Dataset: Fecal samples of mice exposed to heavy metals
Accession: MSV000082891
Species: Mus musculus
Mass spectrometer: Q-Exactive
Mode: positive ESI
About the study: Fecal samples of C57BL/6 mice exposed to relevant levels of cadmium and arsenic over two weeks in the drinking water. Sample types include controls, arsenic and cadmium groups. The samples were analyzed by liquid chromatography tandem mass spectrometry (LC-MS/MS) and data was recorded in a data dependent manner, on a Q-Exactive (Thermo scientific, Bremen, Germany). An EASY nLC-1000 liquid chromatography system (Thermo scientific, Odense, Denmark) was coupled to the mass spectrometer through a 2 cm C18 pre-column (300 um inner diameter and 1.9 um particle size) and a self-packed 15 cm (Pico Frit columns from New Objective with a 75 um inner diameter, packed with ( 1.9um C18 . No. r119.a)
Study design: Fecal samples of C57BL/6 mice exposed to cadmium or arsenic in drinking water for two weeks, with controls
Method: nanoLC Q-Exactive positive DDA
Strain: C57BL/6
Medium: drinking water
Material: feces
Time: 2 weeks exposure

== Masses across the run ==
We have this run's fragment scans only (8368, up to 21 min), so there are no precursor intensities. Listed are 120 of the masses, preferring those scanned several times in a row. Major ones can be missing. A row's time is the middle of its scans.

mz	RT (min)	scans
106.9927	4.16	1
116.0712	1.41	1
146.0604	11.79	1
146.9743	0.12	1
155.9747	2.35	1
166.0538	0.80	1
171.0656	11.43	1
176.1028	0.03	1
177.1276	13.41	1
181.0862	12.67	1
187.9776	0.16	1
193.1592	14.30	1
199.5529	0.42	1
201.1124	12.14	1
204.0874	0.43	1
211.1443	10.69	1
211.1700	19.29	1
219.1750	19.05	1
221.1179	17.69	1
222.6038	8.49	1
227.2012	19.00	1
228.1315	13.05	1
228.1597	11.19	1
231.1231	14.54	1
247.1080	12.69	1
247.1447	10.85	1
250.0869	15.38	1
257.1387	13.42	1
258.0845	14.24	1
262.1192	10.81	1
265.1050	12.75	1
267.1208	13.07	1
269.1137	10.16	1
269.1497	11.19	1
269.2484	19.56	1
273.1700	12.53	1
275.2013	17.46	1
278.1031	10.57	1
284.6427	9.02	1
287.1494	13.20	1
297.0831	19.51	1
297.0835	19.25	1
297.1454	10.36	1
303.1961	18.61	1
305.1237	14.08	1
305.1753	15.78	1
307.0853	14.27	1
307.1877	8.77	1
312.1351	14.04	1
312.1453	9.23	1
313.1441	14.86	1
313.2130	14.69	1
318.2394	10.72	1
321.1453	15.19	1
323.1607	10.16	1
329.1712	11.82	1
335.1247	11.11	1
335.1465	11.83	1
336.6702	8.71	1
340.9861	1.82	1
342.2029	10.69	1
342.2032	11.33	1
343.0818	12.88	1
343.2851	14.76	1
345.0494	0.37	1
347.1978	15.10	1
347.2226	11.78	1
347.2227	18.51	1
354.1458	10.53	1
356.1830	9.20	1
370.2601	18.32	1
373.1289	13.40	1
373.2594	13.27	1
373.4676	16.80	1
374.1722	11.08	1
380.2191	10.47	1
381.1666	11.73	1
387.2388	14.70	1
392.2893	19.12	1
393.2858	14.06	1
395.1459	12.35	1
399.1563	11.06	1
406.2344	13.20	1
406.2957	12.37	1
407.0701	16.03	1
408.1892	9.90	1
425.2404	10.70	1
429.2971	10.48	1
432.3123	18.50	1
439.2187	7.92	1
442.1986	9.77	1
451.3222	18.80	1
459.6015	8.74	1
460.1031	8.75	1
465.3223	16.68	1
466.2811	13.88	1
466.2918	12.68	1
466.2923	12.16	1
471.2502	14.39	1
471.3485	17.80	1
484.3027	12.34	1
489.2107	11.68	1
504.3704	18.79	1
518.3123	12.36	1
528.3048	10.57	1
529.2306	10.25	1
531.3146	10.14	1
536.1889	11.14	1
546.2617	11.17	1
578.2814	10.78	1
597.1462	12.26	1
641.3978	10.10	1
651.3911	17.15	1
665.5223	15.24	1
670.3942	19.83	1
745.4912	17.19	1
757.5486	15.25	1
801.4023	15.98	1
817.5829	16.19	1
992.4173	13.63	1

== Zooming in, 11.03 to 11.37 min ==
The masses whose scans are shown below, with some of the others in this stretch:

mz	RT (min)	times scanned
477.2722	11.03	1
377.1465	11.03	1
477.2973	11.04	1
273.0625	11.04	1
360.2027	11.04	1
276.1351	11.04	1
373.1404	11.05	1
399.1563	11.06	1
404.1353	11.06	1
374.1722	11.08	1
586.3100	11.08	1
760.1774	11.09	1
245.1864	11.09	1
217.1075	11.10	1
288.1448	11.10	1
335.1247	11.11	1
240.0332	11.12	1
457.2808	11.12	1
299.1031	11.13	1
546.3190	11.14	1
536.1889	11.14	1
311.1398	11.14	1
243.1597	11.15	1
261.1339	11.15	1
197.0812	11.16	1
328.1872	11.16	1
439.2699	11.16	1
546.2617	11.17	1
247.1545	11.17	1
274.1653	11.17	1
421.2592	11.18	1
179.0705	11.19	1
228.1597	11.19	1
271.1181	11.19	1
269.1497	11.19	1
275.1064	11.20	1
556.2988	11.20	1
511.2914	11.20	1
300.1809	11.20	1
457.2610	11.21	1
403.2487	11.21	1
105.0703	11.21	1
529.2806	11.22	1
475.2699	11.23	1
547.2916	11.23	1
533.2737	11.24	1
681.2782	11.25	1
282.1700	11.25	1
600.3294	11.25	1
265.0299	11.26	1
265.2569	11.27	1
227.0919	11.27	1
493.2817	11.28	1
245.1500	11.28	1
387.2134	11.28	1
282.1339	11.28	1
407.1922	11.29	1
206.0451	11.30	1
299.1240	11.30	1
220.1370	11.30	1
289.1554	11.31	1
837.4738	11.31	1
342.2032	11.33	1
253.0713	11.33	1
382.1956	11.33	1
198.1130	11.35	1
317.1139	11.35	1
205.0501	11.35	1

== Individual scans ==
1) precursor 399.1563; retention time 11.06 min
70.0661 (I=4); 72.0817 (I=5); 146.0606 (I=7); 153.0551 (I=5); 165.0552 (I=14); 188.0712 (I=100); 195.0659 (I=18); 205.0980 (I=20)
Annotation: Best ion formula, uncertain: C21H23N2O6+.
Fragment ions:
70.0661 C4H8N+
72.0817 C4H10N+
146.0606 C9H8NO+
153.0551 C8H9O3+
165.0552 C9H9O3+
188.0712 C11H10NO2+
195.0659 C10H11O4+
205.0980 C11H13N2O2+

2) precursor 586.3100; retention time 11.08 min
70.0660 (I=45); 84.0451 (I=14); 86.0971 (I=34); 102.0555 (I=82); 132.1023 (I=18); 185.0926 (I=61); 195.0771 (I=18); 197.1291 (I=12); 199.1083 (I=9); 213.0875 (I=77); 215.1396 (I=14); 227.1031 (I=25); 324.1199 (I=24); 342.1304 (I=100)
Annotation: Tentatively CCC(C)C(NC(=O)C(CC(=O)O)NC(=O)C(NC(=O)C1CCCN1C(=O)C(N)CCC(=O)O)C(C)CC)C(=O)O or a related isomer (C26H43N5O10, [M+H]+).
Fragment ions:
70.0660 C4H8N+
84.0451 C4H6NO+
86.0971 C5H12N+
102.0555 C4H8NO2+
132.1023 C6H14NO2+
185.0926 C8H13N2O3+
195.0771 C9H11N2O3+
197.1291 C10H17N2O2+
199.1083 C9H15N2O3+
213.0875 C9H13N2O4+
215.1396 C10H19N2O3+
227.1031 C10H15N2O4+
324.1199 C14H18N3O6+
342.1304 C14H20N3O7+

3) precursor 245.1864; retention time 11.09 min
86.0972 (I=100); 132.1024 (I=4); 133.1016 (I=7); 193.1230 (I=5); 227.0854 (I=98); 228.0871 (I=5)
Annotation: Best ion formula, uncertain: C12H25N2O3+.
Fragment ions:
86.0972 C5H12N+
132.1024 C6H14NO2+
133.1016 C10H13+

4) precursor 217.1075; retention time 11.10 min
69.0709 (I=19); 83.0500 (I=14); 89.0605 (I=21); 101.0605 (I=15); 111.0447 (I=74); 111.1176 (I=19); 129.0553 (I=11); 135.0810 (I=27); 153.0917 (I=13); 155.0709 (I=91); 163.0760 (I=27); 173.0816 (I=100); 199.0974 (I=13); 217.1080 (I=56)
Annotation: Neutral losses: H2O to 199.0974, 3 H2O to 163.0760, CH2O2 + H2O to 153.0917. Small ions: 129.0553 C6H9O3+, 111.1176 C8H15+, 111.0447 C6H7O2+, 101.0605 C5H9O2+, 89.0605 C4H9O2+, 83.0500 C5H7O+, 69.0709 C5H9+. Commonly read as 89.0605 (polyethylene glycol unit), though other structures fit.

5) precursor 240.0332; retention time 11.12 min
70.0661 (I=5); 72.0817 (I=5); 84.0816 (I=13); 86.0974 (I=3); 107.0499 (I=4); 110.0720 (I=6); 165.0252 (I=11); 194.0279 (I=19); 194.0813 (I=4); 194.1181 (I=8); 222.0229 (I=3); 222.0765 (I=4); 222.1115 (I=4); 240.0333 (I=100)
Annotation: Neutral losses: H2O to 222.0229, CH2O2 to 194.0279. Tentative formulas, best first: C10H10NO4S+ 0.94. Top candidate: [M+H]+ of C10H9NO4S. Under C10H10NO4S+: fragments: 222.0229 C10H8NO3S+, 194.0279 C9H8NO2S+, 107.0499 C7H7O+.

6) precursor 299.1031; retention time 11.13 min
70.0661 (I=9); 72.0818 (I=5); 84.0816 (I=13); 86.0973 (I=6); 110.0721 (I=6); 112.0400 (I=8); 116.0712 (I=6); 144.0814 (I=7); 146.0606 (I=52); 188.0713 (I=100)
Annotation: Tentative formulas, best first: C16H15N2O4+ 0.70. Top candidate: [M+H]+ of C16H14N2O4. Under C16H15N2O4+: assigned ions: 188.0713 C11H10NO2+, 146.0606 C9H8NO+, 144.0814 C10H10N+, 112.0400 C5H6NO2+, 70.0661 C4H8N+.

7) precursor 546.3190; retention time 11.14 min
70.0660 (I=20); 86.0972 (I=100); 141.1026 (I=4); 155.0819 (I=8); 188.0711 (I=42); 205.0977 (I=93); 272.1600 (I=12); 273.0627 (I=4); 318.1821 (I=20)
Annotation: Small ions: 86.0972 C5H12N+, 70.0660 C4H8N+. Commonly read as 86.0972 (leucine or isoleucine immonium), 70.0660 (proline immonium), though other structures fit.

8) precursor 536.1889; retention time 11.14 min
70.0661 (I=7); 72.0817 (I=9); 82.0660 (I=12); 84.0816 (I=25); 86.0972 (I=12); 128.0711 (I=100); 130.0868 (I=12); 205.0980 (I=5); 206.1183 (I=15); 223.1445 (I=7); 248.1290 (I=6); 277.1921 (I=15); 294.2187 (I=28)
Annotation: Small ions: 86.0972 C5H12N+, 84.0816 C5H10N+, 82.0660 C5H8N+, 72.0817 C4H10N+, 70.0661 C4H8N+. Commonly read as 84.0816 (lysine or pipecolate immonium), though other structures fit.

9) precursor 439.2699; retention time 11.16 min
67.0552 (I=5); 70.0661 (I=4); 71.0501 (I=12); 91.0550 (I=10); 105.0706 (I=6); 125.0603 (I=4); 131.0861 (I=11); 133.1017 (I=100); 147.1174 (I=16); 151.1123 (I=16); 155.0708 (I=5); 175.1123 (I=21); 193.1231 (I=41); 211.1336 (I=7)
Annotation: Best ion formula, uncertain: C24H39O7+. This ion alone may not settle the call.
Fragment ions:
67.0552 C5H7+
71.0501 C4H7O+
91.0550 C7H7+
105.0706 C8H9+
125.0603 C7H9O2+
131.0861 C10H11+
133.1017 C10H13+
147.1174 C11H15+
151.1123 C10H15O+
155.0708 C8H11O3+
175.1123 C12H15O+
193.1231 C12H17O2+
211.1336 C12H19O3+

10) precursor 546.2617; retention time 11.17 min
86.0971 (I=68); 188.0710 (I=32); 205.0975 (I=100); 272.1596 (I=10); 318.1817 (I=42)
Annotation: Small ions: 86.0971 C5H12N+. Commonly read as 86.0971 (leucine or isoleucine immonium), though other structures fit. Tentative formulas, best first: C26H41N3NaO6S+ 0.09.

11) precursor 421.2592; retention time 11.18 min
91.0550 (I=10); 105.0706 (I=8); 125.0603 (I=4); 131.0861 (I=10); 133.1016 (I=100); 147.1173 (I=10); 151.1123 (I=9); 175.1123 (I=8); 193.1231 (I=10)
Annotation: Best ion formula, uncertain: C24H37O6+.
Fragment ions:
91.0550 C7H7+
105.0706 C8H9+
125.0603 C7H9O2+
131.0861 C10H11+
133.1016 C10H13+
147.1173 C11H15+
151.1123 C10H15O+
175.1123 C12H15O+
193.1231 C12H17O2+

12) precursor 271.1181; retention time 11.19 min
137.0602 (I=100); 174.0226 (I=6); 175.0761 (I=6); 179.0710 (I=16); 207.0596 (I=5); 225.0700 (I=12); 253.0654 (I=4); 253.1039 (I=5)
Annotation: Tentative formulas, best first: C13H19O6+ 0.90. Top candidate: [M+H]+ of C13H18O6. Under C13H19O6+: fragments: 179.0710 C10H11O3+, 175.0761 C11H11O2+, 137.0602 C8H9O2+.

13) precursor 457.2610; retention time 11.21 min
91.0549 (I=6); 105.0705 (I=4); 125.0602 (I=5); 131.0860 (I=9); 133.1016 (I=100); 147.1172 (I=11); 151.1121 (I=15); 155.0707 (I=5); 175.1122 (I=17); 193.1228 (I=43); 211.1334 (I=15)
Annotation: Small ions: 147.1172 C11H15+, 133.1016 C10H13+, 131.0860 C10H11+, 91.0549 C7H7+. Tentative formulas, best first: C27H37O6+ 0.40.

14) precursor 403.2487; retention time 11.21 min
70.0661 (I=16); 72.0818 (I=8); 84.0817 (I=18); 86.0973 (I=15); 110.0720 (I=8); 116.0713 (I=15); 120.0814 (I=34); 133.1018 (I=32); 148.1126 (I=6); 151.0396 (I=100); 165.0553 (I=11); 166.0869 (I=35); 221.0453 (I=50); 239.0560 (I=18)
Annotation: Small ions: 148.1126 C10H14N+, 133.1018 C10H13+, 120.0814 C8H10N+, 116.0713 C5H10NO2+, 110.0720 C5H8N3+, 86.0973 C5H12N+, 84.0817 C5H10N+, 72.0818 C4H10N+, 70.0661 C4H8N+. Commonly read as 120.0814 (phenylalanine immonium), 84.0817 (lysine or pipecolate immonium), 70.0661 (proline immonium), though other structures fit.

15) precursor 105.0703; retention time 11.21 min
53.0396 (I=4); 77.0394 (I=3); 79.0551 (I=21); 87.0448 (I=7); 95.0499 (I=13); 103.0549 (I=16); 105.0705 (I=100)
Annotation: Ion formula C8H9+; adduct and structure open.

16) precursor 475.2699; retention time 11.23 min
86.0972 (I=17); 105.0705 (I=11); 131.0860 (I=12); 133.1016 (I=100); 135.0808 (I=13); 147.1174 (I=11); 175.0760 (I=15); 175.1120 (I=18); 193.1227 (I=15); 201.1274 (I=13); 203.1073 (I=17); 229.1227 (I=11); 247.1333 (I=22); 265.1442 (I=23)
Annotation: Small ions: 147.1174 C11H15+, 133.1016 C10H13+, 131.0860 C10H11+, 105.0705 C8H9+, 86.0972 C5H12N+. Commonly read as 86.0972 (leucine or isoleucine immonium), though other structures fit.

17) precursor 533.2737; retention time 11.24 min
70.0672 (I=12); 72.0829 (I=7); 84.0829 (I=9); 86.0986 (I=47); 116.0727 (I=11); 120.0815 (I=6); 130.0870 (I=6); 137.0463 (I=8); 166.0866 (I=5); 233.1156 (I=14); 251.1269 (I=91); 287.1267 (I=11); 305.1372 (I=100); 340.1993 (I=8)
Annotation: Small ions: 130.0870 C6H12NO2+, 120.0815 C8H10N+.

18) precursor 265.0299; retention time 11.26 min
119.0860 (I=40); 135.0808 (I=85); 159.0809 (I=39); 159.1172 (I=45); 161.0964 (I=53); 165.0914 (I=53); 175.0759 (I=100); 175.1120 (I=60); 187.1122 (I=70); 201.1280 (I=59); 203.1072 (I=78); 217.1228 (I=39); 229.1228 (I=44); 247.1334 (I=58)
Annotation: No annotation.

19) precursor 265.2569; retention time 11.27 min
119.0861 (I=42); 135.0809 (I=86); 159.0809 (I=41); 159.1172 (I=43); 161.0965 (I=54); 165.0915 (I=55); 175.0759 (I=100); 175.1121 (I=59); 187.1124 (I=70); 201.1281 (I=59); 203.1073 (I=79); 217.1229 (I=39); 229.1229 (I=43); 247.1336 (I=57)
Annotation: Unassigned.

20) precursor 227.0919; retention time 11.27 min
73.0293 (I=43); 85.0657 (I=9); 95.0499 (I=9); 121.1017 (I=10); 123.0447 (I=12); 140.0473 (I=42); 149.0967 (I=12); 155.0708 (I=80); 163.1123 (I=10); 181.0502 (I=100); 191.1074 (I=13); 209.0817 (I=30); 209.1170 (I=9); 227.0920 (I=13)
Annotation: Tentatively COc1cc(C(=O)CCO)cc(OC)c1O or a related isomer (C11H14O5, [M+H]+).
Fragment ions:
73.0293 C3H5O2+
85.0657 C5H9O+
95.0499 C6H7O+
121.1017 C9H13+
123.0447 C7H7O2+
140.0473 C7H8O3+•
149.0967 C10H13O+ loss of CH2O4
155.0708 C8H11O3+ loss of C3H4O2
181.0502 C9H9O4+ loss of C2H6O
209.0817 C11H13O4+ loss of H2O
227.0920 C11H15O5+ (precursor)
Structure candidates for C11H14O5 [M+H]+, most likely first:
COc1cc(C(=O)CCO)cc(OC)c1O, p=37%
none of these, p=63%

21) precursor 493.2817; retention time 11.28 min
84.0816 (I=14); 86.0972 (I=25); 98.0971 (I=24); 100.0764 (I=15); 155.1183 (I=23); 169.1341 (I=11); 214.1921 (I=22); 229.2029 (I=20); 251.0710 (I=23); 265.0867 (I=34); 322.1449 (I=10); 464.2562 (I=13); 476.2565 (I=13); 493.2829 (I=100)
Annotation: Best ion formula, uncertain: C28H37N4O4+.
Fragment ions:
84.0816 C5H10N+
86.0972 C5H12N+
98.0971 C6H12N+
100.0764 C5H10NO+
155.1183 C8H15N2O+
169.1341 C9H17N2O+
214.1921 C11H24N3O+
229.2029 C11H25N4O+
251.0710 C16H11O3+
265.0867 C17H13O3+
322.1449 C20H20NO3+
464.2562 C27H34N3O4+ loss of CH3N
476.2565 C28H34N3O4+ loss of NH3
493.2829 C28H37N4O4+ (precursor)
Structure candidates for C28H36N4O4 [M+H]+, most likely first:
O=C1C2c3cc(ccc3OC2c2ccc(O)cc2)C2CC(O)=NCCCN1CCCCNCCCN2, p=21%
none of these, p=79%

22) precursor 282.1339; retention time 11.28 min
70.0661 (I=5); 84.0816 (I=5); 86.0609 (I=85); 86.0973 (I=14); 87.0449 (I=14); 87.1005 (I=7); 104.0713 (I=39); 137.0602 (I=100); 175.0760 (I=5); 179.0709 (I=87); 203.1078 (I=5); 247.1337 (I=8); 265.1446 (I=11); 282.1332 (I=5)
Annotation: Tentatively COc1cc(CCC(=O)NCCCC(=O)O)ccc1O or a related isomer (C14H19NO5, [M+H]+).
Fragment ions:
70.0661 C4H8N+
84.0816 C5H10N+
86.0609 C4H8NO+
86.0973 C5H12N+
87.0449 C4H7O2+
104.0713 C4H10NO2+
137.0602 C8H9O2+
175.0760 C11H11O2+
179.0709 C10H11O3+
203.1078 C13H15O2+ loss of CH5NO3
282.1332 C14H20NO5+ (precursor)
Structure candidates for C14H19NO5 [M+H]+, most likely first:
COc1cc(CCC(=O)NCCCC(=O)O)ccc1O, p=29%
none of these, p=71%

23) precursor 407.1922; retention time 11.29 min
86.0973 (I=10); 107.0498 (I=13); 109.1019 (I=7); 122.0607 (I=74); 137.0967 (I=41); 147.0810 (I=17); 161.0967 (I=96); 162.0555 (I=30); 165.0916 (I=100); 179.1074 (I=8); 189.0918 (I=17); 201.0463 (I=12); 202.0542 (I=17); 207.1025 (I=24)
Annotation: Tentatively CC(=CC=CCC(C)C(O)CC(=O)O)C(=O)OCC(O)C(O)C(O)C(O)CO or a related isomer (C18H30O10, [M+H]+).
Fragment ions:
107.0498 C7H7O+
109.1019 C8H13+
137.0967 C9H13O+
147.0810 C10H11O+
161.0967 C11H13O+
165.0916 C10H13O2+
179.1074 C11H15O2+
189.0918 C12H13O2+
207.1025 C12H15O3+
Structure candidates for C18H30O10 [M+H]+, most likely first:
CC(=CC=CCC(C)C(O)CC(=O)O)C(=O)OCC(O)C(O)C(O)C(O)CO, p=28%
none of these, p=72%

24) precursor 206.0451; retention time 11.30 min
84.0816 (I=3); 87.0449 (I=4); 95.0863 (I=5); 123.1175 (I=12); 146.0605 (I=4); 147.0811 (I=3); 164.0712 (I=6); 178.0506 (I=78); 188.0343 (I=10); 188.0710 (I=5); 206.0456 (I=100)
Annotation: Likely formula C10H7NO4 ([M+H]+, ion C10H8NO4+).
Fragment ions:
178.0506 C9H8NO3+ loss of CO
206.0456 C10H8NO4+ (precursor)

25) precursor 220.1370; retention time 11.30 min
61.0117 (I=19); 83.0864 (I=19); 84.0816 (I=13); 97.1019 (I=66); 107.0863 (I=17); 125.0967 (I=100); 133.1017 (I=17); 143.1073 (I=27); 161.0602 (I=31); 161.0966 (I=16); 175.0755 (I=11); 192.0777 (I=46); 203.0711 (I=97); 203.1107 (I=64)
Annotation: Best ion formula, uncertain: C10H22NO2S+.
Fragment ions:
61.0117 C2H5S+
83.0864 C6H11+
84.0816 C5H10N+
97.1019 C7H13+
107.0863 C8H11+
125.0967 C8H13O+
133.1017 C10H13+
143.1073 C8H15O2+ loss of C2H7NS
203.1107 C10H19O2S+ loss of NH3

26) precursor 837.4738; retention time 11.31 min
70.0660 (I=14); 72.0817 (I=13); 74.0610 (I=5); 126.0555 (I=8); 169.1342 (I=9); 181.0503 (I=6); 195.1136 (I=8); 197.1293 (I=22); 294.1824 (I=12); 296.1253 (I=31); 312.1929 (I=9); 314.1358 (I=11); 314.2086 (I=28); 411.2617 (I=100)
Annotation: Best ion formula, uncertain: C39H65N8O12+.
Fragment ions:
70.0660 C4H8N+
72.0817 C4H10N+
74.0610 C3H8NO+
126.0555 C6H8NO2+
169.1342 C9H17N2O+
181.0503 C9H9O4+
195.1136 C10H15N2O2+
197.1293 C10H17N2O2+
294.1824 C15H24N3O3+
296.1253 C13H18N3O5+
312.1929 C15H26N3O4+
314.1358 C13H20N3O6+
314.2086 C15H28N3O4+

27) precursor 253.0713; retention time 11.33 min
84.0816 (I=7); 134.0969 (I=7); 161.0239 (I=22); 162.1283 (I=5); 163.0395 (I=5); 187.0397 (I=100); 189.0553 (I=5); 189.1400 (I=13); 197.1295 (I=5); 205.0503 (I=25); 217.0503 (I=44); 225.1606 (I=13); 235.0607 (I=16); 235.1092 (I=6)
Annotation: Likely formula C12H12O6 ([M+H]+, ion C12H13O6+).
Fragment ions:
161.0239 C9H5O3+ loss of C3H8O3
163.0395 C9H7O3+ loss of C3H6O3
187.0397 C11H7O3+
189.0553 C11H9O3+ loss of CH2O2 + H2O
205.0503 C11H9O4+ loss of CH4O2
217.0503 C12H9O4+ loss of 2 H2O
235.0607 C12H11O5+ loss of H2O

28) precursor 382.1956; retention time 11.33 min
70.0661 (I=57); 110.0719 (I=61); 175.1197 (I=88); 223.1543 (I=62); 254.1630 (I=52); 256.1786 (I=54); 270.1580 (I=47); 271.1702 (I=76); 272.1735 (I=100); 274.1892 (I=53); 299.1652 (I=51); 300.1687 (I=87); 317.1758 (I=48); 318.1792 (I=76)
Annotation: Neutral losses: CH2O2 + H2O to 318.1792. Small ions: 110.0719 C5H8N3+, 70.0661 C4H8N+. Commonly read as 110.0719 (histidine immonium), 70.0661 (proline immonium), though other structures fit.

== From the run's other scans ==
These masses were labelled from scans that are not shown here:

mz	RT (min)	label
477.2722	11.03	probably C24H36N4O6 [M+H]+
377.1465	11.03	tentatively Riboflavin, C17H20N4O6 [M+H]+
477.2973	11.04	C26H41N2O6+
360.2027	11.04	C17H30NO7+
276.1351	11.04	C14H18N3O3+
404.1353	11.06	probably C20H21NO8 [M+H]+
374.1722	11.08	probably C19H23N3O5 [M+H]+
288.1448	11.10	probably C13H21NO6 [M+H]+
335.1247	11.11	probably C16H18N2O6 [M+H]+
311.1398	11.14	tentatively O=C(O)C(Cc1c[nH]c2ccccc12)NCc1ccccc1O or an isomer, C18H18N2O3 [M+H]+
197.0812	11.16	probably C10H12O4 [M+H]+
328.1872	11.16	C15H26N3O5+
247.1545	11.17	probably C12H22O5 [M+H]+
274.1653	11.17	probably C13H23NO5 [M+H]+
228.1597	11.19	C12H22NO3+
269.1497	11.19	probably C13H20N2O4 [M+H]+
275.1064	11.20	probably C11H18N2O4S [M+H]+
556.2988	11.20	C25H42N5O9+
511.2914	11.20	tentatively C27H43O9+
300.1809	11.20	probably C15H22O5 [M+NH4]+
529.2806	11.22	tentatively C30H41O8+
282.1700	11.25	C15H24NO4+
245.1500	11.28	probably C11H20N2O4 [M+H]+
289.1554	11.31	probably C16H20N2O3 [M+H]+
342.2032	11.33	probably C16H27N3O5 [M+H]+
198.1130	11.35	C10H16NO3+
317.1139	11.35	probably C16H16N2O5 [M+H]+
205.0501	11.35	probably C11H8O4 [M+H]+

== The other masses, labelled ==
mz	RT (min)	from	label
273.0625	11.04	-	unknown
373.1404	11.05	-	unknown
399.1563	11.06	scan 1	tentatively C21H23N2O6+
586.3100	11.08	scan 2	tentatively CCC(C)C(NC(=O)C(CC(=O)O)NC(=O)C(NC(=O)C1CCCN1C(=O)C(N)CCC(=O)O)C(C)CC)C(=O)O or an isomer, C26H43N5O10 [M+H]+
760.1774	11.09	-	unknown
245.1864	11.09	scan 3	tentatively C12H25N2O3+
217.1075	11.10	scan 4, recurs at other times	unknown (perhaps background, or a peak's tail)
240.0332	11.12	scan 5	unknown
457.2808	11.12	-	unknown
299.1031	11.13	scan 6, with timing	probably [M+H-2H2O]+ of the molecule that gives 335.1247 (C16H18N2O6)
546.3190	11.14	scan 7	unknown
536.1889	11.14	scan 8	unknown
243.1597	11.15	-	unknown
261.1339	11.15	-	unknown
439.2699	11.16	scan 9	tentatively C24H39O7+
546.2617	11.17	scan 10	unknown
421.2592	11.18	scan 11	tentatively C24H37O6+
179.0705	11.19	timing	probably [M+H-H2O]+ of the molecule that gives 197.0812 (C10H12O4)
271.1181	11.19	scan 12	unknown
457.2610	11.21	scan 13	unknown
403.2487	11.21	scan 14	unknown
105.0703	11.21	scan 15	probably C8H9+
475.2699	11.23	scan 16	unknown
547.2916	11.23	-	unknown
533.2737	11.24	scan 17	unknown
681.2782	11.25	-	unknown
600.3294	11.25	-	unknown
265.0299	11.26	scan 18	unknown
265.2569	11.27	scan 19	unknown
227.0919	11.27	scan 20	tentatively COc1cc(C(=O)CCO)cc(OC)c1O or an isomer, C11H14O5 [M+H]+
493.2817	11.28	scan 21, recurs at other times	tentatively C28H37N4O4+ (perhaps background, or a peak's tail)
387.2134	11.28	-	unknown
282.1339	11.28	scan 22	tentatively COc1cc(CCC(=O)NCCCC(=O)O)ccc1O or an isomer, C14H19NO5 [M+H]+
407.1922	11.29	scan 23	tentatively CC(=CC=CCC(C)C(O)CC(=O)O)C(=O)OCC(O)C(O)C(O)C(O)CO or an isomer, C18H30O10 [M+H]+
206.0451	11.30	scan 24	probably C10H7NO4 [M+H]+
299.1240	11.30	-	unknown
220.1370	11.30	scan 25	tentatively C10H22NO2S+
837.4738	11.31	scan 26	tentatively C39H65N8O12+
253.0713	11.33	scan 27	probably C12H12O6 [M+H]+
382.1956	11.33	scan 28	unknown

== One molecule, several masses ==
- At 11.11 min, 2 masses probably come from one molecule, C16H18N2O6: 335.1247 [M+H]+ and 299.1031 [M+H-2H2O]+.
- At 11.16 min, 2 masses probably come from one molecule, C10H12O4: 197.0812 [M+H]+ and 179.0705 [M+H-H2O]+.